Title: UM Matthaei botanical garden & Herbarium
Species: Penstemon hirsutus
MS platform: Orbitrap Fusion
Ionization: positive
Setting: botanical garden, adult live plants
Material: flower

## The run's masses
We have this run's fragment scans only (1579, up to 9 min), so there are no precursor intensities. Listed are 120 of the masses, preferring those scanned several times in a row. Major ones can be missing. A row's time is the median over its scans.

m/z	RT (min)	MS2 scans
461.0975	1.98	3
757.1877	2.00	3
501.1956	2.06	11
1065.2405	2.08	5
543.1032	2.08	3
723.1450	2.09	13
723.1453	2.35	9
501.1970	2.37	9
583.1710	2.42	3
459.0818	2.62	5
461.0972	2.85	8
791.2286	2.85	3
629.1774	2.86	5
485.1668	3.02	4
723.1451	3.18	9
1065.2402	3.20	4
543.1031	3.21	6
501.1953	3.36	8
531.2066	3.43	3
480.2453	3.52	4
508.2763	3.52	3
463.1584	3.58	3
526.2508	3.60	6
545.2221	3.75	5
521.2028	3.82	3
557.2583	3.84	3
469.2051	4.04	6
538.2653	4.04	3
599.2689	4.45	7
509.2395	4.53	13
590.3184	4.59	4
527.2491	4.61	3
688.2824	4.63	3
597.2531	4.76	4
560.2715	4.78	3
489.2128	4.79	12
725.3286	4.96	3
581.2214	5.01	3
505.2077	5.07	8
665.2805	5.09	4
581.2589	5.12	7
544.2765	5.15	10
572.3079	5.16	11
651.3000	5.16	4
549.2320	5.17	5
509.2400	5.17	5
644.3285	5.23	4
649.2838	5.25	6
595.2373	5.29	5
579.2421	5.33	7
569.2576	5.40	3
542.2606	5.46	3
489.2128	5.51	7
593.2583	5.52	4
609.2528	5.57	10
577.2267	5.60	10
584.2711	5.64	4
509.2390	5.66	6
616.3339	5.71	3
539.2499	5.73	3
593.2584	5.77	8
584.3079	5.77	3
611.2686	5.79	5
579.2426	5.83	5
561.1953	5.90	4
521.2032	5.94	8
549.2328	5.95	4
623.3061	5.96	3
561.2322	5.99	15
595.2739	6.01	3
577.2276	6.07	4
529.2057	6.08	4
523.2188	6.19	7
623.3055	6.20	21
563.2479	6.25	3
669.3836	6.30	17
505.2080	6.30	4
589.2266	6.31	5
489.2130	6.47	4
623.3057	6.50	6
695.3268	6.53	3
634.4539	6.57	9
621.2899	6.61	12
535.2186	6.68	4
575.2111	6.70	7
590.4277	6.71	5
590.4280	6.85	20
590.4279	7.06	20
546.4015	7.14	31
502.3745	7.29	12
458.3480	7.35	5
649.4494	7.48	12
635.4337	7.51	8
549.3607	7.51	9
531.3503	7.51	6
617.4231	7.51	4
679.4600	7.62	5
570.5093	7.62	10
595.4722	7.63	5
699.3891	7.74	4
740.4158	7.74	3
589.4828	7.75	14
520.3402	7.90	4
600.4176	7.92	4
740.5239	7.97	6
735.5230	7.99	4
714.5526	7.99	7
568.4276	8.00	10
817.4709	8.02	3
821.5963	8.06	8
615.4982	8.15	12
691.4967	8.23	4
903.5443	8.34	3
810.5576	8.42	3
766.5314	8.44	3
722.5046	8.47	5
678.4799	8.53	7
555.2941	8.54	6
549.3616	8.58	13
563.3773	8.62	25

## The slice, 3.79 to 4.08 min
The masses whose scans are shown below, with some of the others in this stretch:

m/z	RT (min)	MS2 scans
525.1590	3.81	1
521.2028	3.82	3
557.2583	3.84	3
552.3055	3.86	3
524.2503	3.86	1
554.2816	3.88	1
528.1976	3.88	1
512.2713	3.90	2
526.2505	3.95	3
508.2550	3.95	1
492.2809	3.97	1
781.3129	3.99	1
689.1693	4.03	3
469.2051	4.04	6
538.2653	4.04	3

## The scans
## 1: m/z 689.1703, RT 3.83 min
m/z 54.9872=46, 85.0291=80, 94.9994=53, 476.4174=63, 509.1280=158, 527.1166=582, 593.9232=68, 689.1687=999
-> Tentative composition C30H34NaO17+. (p = 0.76).
Fragment ions: m/z 85.0291 C4H5O2+; m/z 527.1166 C24H24NaO12+ loss of C6H10O5; m/z 689.1687 precursor

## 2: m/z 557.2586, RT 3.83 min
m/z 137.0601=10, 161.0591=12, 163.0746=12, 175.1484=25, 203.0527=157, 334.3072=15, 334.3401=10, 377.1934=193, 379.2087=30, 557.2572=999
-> [M+Na]+ of C25H42O12; a weak lead is CC1=C(C=CC(C)OC2OC(CO)C(O)C(O)C2O)C(C)(C)CC(OC2OC(CO)C(O)C(O)C2O)C1 or something close to it. (p = 0.59).
Fragment ions: m/z 137.0601 C8H9O2+; m/z 161.0591 C10H9O2+; m/z 175.1484 C13H19+; m/z 203.0527 C6H12NaO6+; m/z 377.1934 C19H30NaO6+ loss of C6H12O6; m/z 379.2087 C19H32NaO6+ loss of C6H10O6; m/z 557.2572 precursor

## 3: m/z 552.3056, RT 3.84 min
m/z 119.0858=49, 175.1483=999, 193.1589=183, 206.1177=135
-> Likely formula C25H42O12 ([M+NH4]+, ion C25H46NO12+). (p = 0.97).
Candidates for C25H42O12 [M+NH4]+, with the chance of each: CC1=C(C=CC(C)OC2OC(CO)C(O)C(O)C2O)C(C)(C)CC(OC2OC(CO)C(O)C(O)C2O)C1 (0.23); 3-hydroxy-beta-ionol 3-[glucosyl-(1->6)-glucoside], CC1=C(C=CC(C)O)C(C)(C)CC(OC2OC(COC3OC(CO)C(O)C(O)C3O)C(O)C(O)C2O)C1 (0.06); other (0.71)
Fragment ions: m/z 119.0858 C9H11+; m/z 175.1483 C13H19+; m/z 193.1589 C13H21O+; m/z 206.1177 C12H16NO2+

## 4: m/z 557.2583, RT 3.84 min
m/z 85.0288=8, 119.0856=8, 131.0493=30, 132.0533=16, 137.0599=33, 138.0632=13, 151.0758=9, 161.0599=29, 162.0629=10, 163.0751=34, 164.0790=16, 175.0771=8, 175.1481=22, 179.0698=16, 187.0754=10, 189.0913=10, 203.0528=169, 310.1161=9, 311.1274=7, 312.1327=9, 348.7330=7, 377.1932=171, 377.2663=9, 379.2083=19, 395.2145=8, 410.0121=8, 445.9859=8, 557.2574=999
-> Likely formula C25H42O12 ([M+Na]+, ion C25H42NaO12+). (p = 0.95).
Candidates for C25H42O12 [M+Na]+, with the chance of each: CC1=C(C=CC(C)OC2OC(CO)C(O)C(O)C2O)C(C)(C)CC(OC2OC(CO)C(O)C(O)C2O)C1 (0.36); other (0.64)
Fragment ions: m/z 85.0288 C4H5O2+; m/z 119.0856 C9H11+; m/z 131.0493 C9H7O+; m/z 137.0599 C8H9O2+; m/z 151.0758 C9H11O2+; m/z 161.0599 C10H9O2+; m/z 163.0751 C10H11O2+; m/z 175.1481 C13H19+; m/z 179.0698 C10H11O3+; m/z 187.0754 C12H11O2+; m/z 189.0913 C12H13O2+; m/z 203.0528 C6H12NaO6+; m/z 377.1932 C19H30NaO6+ loss of C6H12O6; m/z 377.2663 C21H38NaO4+ loss of C4H4O8; m/z 379.2083 C19H32NaO6+ loss of C6H10O6; m/z 557.2574 precursor

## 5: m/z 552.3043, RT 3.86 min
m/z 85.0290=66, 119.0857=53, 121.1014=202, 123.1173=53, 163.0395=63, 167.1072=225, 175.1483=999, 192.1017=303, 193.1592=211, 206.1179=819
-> Composition C25H46NO12+; not identified further. This scan alone may not settle the call. (p = 0.97).
Fragment ions: m/z 85.0290 C4H5O2+; m/z 119.0857 C9H11+; m/z 121.1014 C9H13+; m/z 123.1173 C9H15+; m/z 163.0395 C9H7O3+; m/z 167.1072 C10H15O2+; m/z 175.1483 C13H19+; m/z 192.1017 C11H14NO2+; m/z 193.1592 C13H21O+; m/z 206.1179 C12H16NO2+

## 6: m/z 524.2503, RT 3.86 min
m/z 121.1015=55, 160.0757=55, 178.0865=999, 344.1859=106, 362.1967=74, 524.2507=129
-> Losses from the precursor: C6H12O6 to 344.1859. Candidate ion formulas, none certain: C26H38NO10+ 0.57. If right, neutral C26H34O10, [M+NH4]+. If C26H38NO10+: peaks explained: 362.1967 C20H28NO5+, 344.1859 C20H26NO4+, 178.0865 C10H12NO2+, 160.0757 C10H10NO+, 121.1015 C9H13+. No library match.

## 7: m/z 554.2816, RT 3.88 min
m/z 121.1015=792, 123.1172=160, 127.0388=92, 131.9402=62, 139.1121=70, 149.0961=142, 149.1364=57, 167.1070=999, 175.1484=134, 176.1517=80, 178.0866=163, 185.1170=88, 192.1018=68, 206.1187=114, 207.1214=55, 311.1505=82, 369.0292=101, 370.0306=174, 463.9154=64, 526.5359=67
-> By mass alone: 139.1121 C9H15O+, 123.1172 C9H15+, 121.1015 C9H13+. No formula scored well. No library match.

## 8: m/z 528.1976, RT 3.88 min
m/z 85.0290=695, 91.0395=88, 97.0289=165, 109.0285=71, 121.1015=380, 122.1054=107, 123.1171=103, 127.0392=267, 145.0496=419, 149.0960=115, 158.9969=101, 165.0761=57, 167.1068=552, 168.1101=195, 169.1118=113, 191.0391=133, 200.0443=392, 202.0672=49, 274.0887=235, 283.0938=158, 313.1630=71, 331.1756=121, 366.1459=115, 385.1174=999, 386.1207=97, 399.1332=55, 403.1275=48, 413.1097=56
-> Losses from the precursor: C6H10O5 to 366.1459. By mass alone: 127.0392 C6H7O3+, 123.1171 C9H15+, 121.1015 C9H13+, 97.0289 C5H5O2+, 91.0395 C3H7O3+, 85.0290 C4H5O2+. No formula scored well. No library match.

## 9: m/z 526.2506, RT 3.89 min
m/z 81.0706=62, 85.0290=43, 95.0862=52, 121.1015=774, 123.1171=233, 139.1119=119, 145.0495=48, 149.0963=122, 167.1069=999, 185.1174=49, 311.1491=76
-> [M+NH4]+ of C22H36O13; a weak lead is CC(=CCOC1OC(CO)C(O)C(O)C1O)CCC=C(C)C(=O)OC1OC(CO)C(O)C(O)C1O or something close to it. (p = 0.51).
Candidates for C22H36O13 [M+NH4]+, with the chance of each: CC(=CCOC1OC(CO)C(O)C(O)C1O)CCC=C(C)C(=O)OC1OC(CO)C(O)C(O)C1O (0.20); 6-O-Oleuropeoylsucrose, CC(C)(O)C1CC=C(C(=O)OCC2OC(OC3(CO)OC(CO)C(O)C3O)C(O)C(O)C2O)CC1 (0.03); other (0.77)
Fragment ions: m/z 81.0706 C6H9+; m/z 85.0290 C4H5O2+; m/z 95.0862 C7H11+; m/z 121.1015 C9H13+; m/z 123.1171 C9H15+; m/z 139.1119 C9H15O+; m/z 145.0495 C6H9O4+; m/z 149.0963 C10H13O+; m/z 167.1069 C10H15O2+; m/z 185.1174 C10H17O3+

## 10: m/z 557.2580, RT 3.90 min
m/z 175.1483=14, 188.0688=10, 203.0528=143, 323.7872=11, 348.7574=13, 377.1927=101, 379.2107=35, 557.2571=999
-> [M+Na]+ of C25H42O12; a weak lead is CC1=C(C=CC(C)OC2OC(CO)C(O)C(O)C2O)C(C)(C)CC(OC2OC(CO)C(O)C(O)C2O)C1 or something close to it. (p = 0.60).
Fragment ions: m/z 175.1483 C13H19+; m/z 203.0528 C6H12NaO6+; m/z 377.1927 C19H30NaO6+ loss of C6H12O6; m/z 557.2571 precursor

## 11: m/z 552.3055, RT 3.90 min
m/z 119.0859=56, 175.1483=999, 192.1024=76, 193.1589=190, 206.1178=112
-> Likely formula C25H42O12 ([M+NH4]+, ion C25H46NO12+). (p = 0.96). Class: Prenol lipids.
Candidates for C25H42O12 [M+NH4]+, with the chance of each: CC1=C(C=CC(C)OC2OC(CO)C(O)C(O)C2O)C(C)(C)CC(OC2OC(CO)C(O)C(O)C2O)C1 (0.23); 3-hydroxy-beta-ionol 3-[glucosyl-(1->6)-glucoside], CC1=C(C=CC(C)O)C(C)(C)CC(OC2OC(COC3OC(CO)C(O)C(O)C3O)C(O)C(O)C2O)C1 (0.06); other (0.71)
Fragment ions: m/z 119.0859 C9H11+; m/z 175.1483 C13H19+; m/z 192.1024 C11H14NO2+; m/z 193.1589 C13H21O+; m/z 206.1178 C12H16NO2+

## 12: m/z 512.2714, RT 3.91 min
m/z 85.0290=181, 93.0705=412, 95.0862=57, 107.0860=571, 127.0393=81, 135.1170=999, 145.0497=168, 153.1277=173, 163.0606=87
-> Likely formula C22H38O12 ([M+NH4]+, ion C22H42NO12+). (p = 0.99).
Fragment ions: m/z 85.0290 C4H5O2+; m/z 93.0705 C7H9+; m/z 95.0862 C7H11+; m/z 107.0860 C8H11+; m/z 127.0393 C6H7O3+; m/z 135.1170 C10H15+; m/z 145.0497 C6H9O4+; m/z 153.1277 C10H17O+; m/z 163.0606 C6H11O5+

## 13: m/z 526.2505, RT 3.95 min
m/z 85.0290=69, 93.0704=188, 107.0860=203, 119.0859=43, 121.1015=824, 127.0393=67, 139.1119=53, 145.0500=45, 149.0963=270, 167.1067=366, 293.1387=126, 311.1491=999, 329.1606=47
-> Likely formula C22H36O13 ([M+NH4]+, ion C22H40NO13+). (p = 0.98).
Fragment ions: m/z 85.0290 C4H5O2+; m/z 93.0704 C7H9+; m/z 107.0860 C8H11+; m/z 119.0859 C9H11+; m/z 121.1015 C9H13+; m/z 127.0393 C6H7O3+; m/z 139.1119 C9H15O+; m/z 145.0500 C6H9O4+; m/z 149.0963 C10H13O+; m/z 167.1067 C10H15O2+; m/z 329.1606 C16H25O7+ loss of C6H15NO6

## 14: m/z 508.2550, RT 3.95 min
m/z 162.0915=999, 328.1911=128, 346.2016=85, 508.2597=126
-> Losses from the precursor: C6H12O6 to 328.1911. Candidate ion formulas, none certain: C26H38NO9+ 0.81. If C26H38NO9+: assigned product ions: 346.2016 C20H28NO4+, 328.1911 C20H26NO3+, 162.0915 C10H12NO+. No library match.

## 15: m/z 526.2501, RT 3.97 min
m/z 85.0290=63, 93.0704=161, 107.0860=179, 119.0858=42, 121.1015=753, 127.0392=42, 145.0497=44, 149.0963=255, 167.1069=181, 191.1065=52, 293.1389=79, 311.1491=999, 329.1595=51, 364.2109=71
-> Likely formula C22H36O13 ([M+NH4]+, ion C22H40NO13+). (p = 0.97).
Fragment ions: m/z 85.0290 C4H5O2+; m/z 93.0704 C7H9+; m/z 107.0860 C8H11+; m/z 119.0858 C9H11+; m/z 121.1015 C9H13+; m/z 127.0392 C6H7O3+; m/z 145.0497 C6H9O4+; m/z 149.0963 C10H13O+; m/z 167.1069 C10H15O2+; m/z 191.1065 C12H15O2+; m/z 329.1595 C16H25O7+ loss of C6H15NO6; m/z 364.2109 C20H30NO5+

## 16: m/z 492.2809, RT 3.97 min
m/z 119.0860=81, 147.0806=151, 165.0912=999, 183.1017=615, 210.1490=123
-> Best formula C23H38O10 as [M+NH4]+; not identified further.
Fragment ions: m/z 119.0860 C9H11+; m/z 147.0806 C10H11O+; m/z 165.0912 C10H13O2+; m/z 183.1017 C10H15O3+; m/z 210.1490 C12H20NO2+

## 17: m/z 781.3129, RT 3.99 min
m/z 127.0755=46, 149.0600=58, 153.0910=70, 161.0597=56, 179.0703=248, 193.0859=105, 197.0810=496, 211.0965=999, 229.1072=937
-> Tentative composition C34H53O20+. (p = 0.58).
Fragment ions: m/z 127.0755 C7H11O2+; m/z 149.0600 C9H9O2+; m/z 153.0910 C9H13O2+; m/z 161.0597 C10H9O2+; m/z 179.0703 C10H11O3+; m/z 193.0859 C11H13O3+; m/z 197.0810 C10H13O4+; m/z 211.0965 C11H15O4+; m/z 229.1072 C11H17O5+

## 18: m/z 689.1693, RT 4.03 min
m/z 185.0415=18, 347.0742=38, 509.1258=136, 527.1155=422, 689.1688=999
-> Composition C30H34NaO17+; not identified further. (p = 0.93).
Candidates for C30H34O17 [M+Na]+, with the chance of each: O=C(O)C=Cc1ccc(OC2OC(COC(=O)C=Cc3ccc(OC4OC(CO)C(O)C(O)C4O)c(O)c3)C(O)C(O)C2O)c(O)c1 (0.14); O=C(C=Cc1ccc(OC2OC(CO)C(O)C(O)C2O)c(O)c1)OCC1OC(OC(=O)C=Cc2ccc(O)c(O)c2)C(O)C(O)C1O (0.05); other (0.81)
Fragment ions: m/z 185.0415 C6H10NaO5+; m/z 347.0742 C15H16NaO8+; m/z 509.1258 C21H26NaO13+ loss of C9H8O4; m/z 527.1155 C24H24NaO12+ loss of C6H10O5; m/z 689.1688 precursor

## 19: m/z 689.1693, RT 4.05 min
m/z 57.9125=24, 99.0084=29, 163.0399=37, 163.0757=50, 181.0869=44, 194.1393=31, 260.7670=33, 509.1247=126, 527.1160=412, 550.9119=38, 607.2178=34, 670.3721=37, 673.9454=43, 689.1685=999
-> Tentative composition C30H34NaO17+. (p = 0.81).
Fragment ions: m/z 99.0084 C4H3O3+; m/z 163.0399 C9H7O3+; m/z 163.0757 C10H11O2+; m/z 181.0869 C10H13O3+; m/z 527.1160 C24H24NaO12+ loss of C6H10O5; m/z 689.1685 precursor

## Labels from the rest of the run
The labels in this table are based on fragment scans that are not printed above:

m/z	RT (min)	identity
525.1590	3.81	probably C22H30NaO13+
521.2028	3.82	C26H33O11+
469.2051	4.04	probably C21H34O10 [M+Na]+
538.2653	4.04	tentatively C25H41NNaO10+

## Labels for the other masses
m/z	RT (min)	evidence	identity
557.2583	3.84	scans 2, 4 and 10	tentatively CC1=C(C=CC(C)OC2OC(CO)C(O)C(O)C2O)C(C)(C)CC(OC2OC(CO)C(O)C(O)C2O)C1 or an isomer, C25H42O12 [M+Na]+
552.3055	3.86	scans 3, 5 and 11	probably C25H42O12 [M+NH4]+
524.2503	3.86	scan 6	not assigned
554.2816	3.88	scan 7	not assigned
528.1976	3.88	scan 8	not assigned
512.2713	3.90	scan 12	probably C22H38O12 [M+NH4]+
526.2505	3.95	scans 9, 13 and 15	tentatively CC(=CCOC1OC(CO)C(O)C(O)C1O)CCC=C(C)C(=O)OC1OC(CO)C(O)C(O)C1O or an isomer, C22H36O13 [M+NH4]+
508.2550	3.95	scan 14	not assigned
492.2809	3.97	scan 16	probably C23H38O10 [M+NH4]+
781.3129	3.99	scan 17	tentatively C34H53O20+
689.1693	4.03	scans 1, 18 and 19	tentatively C30H34NaO17+